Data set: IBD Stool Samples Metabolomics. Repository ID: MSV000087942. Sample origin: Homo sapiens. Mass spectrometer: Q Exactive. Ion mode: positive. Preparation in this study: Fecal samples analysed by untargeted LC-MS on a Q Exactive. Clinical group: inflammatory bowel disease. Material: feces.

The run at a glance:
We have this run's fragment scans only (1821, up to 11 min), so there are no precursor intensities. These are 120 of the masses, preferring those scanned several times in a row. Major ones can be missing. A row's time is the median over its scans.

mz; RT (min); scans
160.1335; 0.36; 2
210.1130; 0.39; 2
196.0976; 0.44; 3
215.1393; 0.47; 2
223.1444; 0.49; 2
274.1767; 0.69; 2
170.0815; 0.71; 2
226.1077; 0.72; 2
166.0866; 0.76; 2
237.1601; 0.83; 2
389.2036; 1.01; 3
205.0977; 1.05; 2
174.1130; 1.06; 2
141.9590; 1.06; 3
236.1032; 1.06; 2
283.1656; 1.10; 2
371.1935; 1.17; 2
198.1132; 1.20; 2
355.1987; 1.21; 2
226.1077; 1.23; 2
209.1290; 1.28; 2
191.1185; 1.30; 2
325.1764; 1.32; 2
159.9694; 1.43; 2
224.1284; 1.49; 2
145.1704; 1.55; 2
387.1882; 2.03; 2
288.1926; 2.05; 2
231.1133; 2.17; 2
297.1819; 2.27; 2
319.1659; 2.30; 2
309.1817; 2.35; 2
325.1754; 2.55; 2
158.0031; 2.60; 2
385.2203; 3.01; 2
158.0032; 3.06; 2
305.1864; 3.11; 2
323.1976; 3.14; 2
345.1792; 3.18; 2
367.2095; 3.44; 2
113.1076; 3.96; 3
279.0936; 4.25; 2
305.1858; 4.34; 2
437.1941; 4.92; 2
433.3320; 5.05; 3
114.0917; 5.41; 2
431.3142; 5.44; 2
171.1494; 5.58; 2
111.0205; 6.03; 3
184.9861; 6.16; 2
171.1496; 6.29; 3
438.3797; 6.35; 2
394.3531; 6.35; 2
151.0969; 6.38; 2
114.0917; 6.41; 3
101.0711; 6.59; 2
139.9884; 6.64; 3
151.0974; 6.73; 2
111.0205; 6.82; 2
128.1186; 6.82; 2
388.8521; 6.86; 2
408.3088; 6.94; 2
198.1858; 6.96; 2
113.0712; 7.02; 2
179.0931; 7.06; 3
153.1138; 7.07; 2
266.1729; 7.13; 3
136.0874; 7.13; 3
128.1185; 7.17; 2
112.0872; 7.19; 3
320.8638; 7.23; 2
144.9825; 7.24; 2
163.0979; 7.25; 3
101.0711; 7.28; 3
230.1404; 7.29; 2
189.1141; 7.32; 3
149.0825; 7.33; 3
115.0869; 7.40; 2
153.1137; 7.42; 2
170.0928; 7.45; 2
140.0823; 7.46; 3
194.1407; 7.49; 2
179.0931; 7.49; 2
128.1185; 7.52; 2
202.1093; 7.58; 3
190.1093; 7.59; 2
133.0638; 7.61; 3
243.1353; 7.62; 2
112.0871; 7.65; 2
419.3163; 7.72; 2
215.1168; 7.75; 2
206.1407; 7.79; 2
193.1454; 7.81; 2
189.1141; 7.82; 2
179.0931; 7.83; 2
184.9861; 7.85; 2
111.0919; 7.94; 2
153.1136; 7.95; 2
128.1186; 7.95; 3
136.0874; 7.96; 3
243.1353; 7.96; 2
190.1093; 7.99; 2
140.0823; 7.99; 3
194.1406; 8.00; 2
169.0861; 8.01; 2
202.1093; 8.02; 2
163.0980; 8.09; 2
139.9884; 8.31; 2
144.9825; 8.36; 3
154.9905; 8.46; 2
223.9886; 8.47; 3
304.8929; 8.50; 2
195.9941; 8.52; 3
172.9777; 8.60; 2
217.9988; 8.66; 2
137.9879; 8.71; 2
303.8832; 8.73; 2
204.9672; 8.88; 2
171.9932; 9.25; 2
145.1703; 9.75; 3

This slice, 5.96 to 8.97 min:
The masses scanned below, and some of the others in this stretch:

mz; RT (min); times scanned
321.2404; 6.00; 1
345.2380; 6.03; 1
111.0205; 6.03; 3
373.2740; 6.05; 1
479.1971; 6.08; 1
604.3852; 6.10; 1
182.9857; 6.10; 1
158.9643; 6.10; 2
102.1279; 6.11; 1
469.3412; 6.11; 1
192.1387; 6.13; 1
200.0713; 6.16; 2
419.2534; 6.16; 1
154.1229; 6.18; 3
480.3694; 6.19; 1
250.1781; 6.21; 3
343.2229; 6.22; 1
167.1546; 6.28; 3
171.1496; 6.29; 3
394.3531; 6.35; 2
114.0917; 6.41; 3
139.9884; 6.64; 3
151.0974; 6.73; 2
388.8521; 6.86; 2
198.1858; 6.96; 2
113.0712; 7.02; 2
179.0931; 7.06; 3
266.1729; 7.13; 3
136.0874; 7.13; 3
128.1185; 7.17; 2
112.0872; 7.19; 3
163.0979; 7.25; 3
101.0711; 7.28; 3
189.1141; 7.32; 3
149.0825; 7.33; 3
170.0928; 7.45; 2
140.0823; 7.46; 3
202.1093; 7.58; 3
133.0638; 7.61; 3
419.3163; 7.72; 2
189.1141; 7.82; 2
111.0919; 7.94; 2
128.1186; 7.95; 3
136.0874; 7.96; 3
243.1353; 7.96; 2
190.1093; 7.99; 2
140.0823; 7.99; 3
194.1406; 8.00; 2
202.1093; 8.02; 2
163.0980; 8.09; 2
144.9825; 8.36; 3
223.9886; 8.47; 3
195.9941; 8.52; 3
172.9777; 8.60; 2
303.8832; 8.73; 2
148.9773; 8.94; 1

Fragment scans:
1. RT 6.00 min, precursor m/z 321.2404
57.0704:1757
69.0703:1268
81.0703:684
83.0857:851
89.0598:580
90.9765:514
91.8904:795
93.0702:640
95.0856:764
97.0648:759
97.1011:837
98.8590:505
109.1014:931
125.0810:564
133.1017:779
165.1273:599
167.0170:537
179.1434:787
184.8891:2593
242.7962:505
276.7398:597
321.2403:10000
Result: Likely formula C18H34O3 ([M+Na]+, ion C18H34NaO3+). (p = 0.78). Likely class: Fatty Acyls. Another ion of the same compound would help confirm this.
Assigned peaks: 57.0704 C4H9+; 69.0703 C5H9+; 81.0703 C6H9+; 83.0857 C6H11+; 93.0702 C7H9+; 95.0856 C7H11+; 97.0648 C6H9O+; 97.1011 C7H13+; 109.1014 C8H13+; 133.1017 C10H13+; 165.1273 C11H17O+; 179.1434 C12H19O+; 321.2403 C18H34NaO3+ precursor

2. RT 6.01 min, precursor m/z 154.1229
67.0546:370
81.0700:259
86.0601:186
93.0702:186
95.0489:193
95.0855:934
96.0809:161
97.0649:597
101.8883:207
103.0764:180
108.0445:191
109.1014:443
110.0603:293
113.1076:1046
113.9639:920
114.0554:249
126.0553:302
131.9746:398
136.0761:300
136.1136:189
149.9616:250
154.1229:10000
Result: Best ion formula, uncertain: C9H16NO+.

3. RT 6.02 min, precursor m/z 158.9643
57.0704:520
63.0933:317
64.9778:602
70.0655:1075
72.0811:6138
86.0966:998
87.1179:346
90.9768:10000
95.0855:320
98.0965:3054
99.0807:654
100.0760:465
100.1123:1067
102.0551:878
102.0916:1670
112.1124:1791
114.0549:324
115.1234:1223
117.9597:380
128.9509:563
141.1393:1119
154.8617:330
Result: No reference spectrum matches. No confident formula.

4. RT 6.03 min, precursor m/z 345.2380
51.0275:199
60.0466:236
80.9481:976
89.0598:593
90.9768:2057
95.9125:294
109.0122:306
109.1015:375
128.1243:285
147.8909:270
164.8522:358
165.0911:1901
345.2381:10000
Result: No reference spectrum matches. No confident formula. By mass alone: 109.1015 C8H13+, 89.0598 C4H9O2+. Often a marker: 89.0598 (polyethylene glycol unit); isomers are possible.

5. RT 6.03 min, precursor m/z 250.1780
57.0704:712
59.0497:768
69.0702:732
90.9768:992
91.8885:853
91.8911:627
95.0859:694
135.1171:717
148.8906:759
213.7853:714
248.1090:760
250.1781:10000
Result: Ion formula C13H25NNaO2+; adduct and structure open. Another ion of the same compound would help confirm this.

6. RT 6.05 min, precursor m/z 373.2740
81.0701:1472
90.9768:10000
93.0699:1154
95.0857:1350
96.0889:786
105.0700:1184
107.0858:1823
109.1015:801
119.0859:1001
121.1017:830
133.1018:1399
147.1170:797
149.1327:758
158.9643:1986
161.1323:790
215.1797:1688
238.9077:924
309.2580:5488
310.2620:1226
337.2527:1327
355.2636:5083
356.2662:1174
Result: Ion formula C24H37O3+; adduct and structure open. (p = 0.99).
Assigned peaks: 81.0701 C6H9+; 93.0699 C7H9+; 95.0857 C7H11+; 105.0700 C8H9+; 107.0858 C8H11+; 109.1015 C8H13+; 119.0859 C9H11+; 121.1017 C9H13+; 133.1018 C10H13+; 147.1170 C11H15+; 149.1327 C11H17+; 161.1323 C12H17+; 215.1797 C16H23+; 309.2580 C23H33+ (loss of CH2O2 + H2O); 337.2527 C24H33O+ (loss of 2 H2O); 355.2636 C24H35O2+ (loss of H2O)
Candidates for C24H36O3 [M+H]+, with the chance of each: CC(CCC(=O)O)C1CCC2C3=CCC4CCCCC4(C)C3CC(=O)C21C (in silico) (10%); other (90%)

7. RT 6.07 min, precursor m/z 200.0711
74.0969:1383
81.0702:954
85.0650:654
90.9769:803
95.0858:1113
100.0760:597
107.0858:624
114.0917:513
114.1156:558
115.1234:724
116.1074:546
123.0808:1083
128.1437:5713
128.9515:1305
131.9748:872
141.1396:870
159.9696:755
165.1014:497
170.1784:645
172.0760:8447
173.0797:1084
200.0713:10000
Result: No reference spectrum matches. No confident formula. Neutral losses: CO to 172.0760. By mass alone: 123.0808 C8H11O+.

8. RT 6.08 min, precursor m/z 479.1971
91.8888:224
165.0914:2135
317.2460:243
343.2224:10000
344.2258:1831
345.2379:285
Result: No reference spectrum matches. No confident formula.

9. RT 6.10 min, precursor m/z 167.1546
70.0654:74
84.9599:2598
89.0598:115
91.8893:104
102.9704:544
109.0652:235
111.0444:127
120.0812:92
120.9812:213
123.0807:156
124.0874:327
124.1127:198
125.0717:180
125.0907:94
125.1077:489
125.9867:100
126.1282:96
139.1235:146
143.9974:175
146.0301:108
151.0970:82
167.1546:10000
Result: Best ion formula, uncertain: C10H19N2+. This spectrum alone may not be enough to confirm it.

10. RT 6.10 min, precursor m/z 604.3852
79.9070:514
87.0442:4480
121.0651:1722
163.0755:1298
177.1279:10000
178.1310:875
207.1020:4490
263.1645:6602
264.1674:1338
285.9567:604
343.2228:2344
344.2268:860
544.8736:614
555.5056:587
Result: Likely Cc1cc(CCC(=O)OCCOCCOCCOC(=O)CCc2cc(C)c(O)c(C(C)(C)C)c2)cc(C(C)(C)C)c1O (C34H50O8, [M+NH4]+). (p = 0.84). Likely class: Benzene and substituted derivatives.
Assigned peaks: 87.0442 C4H7O2+; 121.0651 C8H9O+; 163.0755 C10H11O2+; 177.1279 C12H17O+ (piece *Cc1cc(C)c(O)c(C(C)(C)C)c1); 207.1020 C12H15O3+; 263.1645 C16H23O3+ (piece *CCOC(=O)CCc1cc(C)c(O)c(C(C)(C)C)c1)
Candidates for C34H50O8 [M+NH4]+, with the chance of each: Cc1cc(CCC(=O)OCCOCCOCCOC(=O)CCc2cc(C)c(O)c(C(C)(C)C)c2)cc(C(C)(C)C)c1O (84%); other (16%)

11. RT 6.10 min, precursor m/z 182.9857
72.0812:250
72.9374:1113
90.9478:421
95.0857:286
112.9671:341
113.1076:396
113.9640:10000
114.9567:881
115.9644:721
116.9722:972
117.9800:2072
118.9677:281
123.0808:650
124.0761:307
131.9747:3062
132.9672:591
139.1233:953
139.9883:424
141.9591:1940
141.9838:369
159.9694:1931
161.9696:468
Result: Likely inorganic or metal-containing ion. (p = 0.80)

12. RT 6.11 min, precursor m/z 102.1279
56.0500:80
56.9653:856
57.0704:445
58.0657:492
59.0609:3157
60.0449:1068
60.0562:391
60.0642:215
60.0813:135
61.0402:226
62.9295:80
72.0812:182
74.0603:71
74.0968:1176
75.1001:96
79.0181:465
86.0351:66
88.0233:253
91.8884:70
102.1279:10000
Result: Ion formula C6H16N+; adduct and structure open.

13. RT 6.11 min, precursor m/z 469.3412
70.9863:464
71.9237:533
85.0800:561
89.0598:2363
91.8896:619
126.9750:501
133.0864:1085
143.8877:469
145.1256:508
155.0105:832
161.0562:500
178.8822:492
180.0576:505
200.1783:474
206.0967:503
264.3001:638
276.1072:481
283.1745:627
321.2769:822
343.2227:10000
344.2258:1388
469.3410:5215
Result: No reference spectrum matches. No confident formula. By mass alone: 133.0864 C6H13O3+, 89.0598 C4H9O2+. Often a marker: 89.0598 (polyethylene glycol unit); isomers are possible.

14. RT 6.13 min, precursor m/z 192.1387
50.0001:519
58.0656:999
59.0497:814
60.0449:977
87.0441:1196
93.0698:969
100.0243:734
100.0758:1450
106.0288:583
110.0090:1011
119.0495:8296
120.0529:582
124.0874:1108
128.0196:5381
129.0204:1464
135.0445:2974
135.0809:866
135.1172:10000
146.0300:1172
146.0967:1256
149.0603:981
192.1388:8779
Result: [M+H]+ of C12H17NO; best candidate, uncertain: DEET, CCN(CC)C(=O)c1cccc(C)c1. (p = 0.68).
Assigned peaks: 58.0656 C3H8N+; 59.0497 C3H7O+; 60.0449 C2H6NO+; 93.0698 C7H9+ (loss of C5H9NO); 100.0758 C5H10NO+ (loss of C7H8); 106.0288 C6H4NO+ (loss of C6H14); 119.0495 C8H7O+ (loss of C4H11N); 135.0809 C9H11O+ (loss of C3H7N); 135.1172 C10H15+ (loss of C2H3NO); 146.0967 C10H12N+ (loss of C2H6O); 192.1388 C12H18NO+ precursor
Candidates for C12H17NO [M+H]+, with the chance of each: DEET, CCN(CC)C(=O)c1cccc(C)c1 (68%); other (32%)

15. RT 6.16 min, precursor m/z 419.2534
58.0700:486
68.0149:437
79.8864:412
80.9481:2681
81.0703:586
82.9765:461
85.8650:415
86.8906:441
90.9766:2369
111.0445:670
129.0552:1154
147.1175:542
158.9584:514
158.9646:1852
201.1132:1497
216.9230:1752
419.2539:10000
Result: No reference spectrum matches. No confident formula. By mass alone: 147.1175 C11H15+, 129.0552 C6H9O3+, 111.0445 C6H7O2+, 81.0703 C6H9+.

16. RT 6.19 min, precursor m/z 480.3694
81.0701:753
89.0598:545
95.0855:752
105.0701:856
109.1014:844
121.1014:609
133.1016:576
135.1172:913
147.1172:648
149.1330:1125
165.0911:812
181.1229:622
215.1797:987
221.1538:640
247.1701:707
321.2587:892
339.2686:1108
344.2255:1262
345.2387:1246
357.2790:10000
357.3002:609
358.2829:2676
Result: Best ion formula, uncertain: C28H50NO5+. Some main peaks are unassigned, so the spectrum may be mixed.

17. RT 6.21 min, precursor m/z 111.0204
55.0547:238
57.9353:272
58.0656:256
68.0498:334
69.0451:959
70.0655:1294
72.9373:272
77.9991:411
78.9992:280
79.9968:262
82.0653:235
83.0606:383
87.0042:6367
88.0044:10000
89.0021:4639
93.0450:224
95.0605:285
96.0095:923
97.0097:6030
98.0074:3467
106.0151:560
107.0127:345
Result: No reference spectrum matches. No confident formula.

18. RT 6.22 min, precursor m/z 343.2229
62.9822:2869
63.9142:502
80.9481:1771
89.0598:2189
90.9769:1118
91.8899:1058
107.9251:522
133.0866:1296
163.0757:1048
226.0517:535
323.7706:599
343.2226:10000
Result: Best ion formula, uncertain: C17H31N2O5+. This scan alone may not settle the call.

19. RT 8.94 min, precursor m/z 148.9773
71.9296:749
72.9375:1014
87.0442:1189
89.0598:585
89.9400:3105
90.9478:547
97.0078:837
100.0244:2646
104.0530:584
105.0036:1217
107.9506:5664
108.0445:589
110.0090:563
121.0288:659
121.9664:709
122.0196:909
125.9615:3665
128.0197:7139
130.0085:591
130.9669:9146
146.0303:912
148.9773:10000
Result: Likely inorganic or metal-containing ion. (p = 0.80)

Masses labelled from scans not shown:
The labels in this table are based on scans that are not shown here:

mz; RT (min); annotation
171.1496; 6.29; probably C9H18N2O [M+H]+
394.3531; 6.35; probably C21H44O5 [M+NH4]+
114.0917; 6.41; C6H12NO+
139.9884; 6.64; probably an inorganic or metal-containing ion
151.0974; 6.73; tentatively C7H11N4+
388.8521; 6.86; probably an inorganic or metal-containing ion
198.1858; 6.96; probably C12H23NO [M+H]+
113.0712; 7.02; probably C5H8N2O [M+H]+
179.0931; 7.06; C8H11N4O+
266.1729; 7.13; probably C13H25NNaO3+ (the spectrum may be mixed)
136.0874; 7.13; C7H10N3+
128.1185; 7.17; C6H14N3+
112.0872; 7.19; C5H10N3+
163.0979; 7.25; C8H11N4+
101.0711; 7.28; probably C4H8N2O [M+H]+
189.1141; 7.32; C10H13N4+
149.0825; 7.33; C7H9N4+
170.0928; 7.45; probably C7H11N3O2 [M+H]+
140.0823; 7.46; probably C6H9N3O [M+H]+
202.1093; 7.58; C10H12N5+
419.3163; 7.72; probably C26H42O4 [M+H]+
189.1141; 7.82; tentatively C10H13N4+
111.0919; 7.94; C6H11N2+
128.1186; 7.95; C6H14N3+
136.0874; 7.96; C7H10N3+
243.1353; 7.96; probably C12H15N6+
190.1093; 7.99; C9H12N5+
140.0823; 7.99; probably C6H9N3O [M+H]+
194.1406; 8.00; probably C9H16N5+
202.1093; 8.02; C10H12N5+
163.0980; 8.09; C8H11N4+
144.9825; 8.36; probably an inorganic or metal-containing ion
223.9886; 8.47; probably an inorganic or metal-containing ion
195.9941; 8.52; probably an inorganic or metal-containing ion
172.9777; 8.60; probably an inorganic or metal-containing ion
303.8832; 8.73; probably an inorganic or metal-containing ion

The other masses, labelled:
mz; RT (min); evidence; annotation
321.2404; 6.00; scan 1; probably C18H34O3 [M+Na]+
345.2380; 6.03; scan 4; no label
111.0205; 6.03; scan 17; no label
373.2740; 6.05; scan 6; C24H37O3+
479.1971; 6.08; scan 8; no label
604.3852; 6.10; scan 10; likely Cc1cc(CCC(=O)OCCOCCOCCOC(=O)CCc2cc(C)c(O)c(C(C)(C)C)c2)cc(C(C)(C)C)c1O, C34H50O8 [M+NH4]+, usually a lab contaminant
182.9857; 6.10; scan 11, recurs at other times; probably an inorganic or metal-containing ion (perhaps background, or a peak's tail)
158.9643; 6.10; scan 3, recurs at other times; no label (perhaps background, or a peak's tail)
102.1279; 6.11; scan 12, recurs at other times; probably C6H16N+ (perhaps background, or a peak's tail)
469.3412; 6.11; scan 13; no label
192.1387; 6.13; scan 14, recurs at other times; tentatively DEET, C12H17NO [M+H]+ (perhaps background, or a peak's tail)
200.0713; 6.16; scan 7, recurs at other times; no label (perhaps background, or a peak's tail)
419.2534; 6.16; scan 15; no label
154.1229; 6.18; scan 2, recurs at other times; tentatively C9H16NO+ (perhaps background, or a peak's tail)
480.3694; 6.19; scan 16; tentatively C28H50NO5+ (the spectrum may be mixed)
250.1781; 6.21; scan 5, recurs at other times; probably C13H25NNaO2+ (perhaps background, or a peak's tail)
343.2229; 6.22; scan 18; tentatively C17H31N2O5+
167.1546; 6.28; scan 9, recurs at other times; tentatively C10H19N2+ (perhaps background, or a peak's tail)
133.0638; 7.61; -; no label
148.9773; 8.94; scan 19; probably an inorganic or metal-containing ion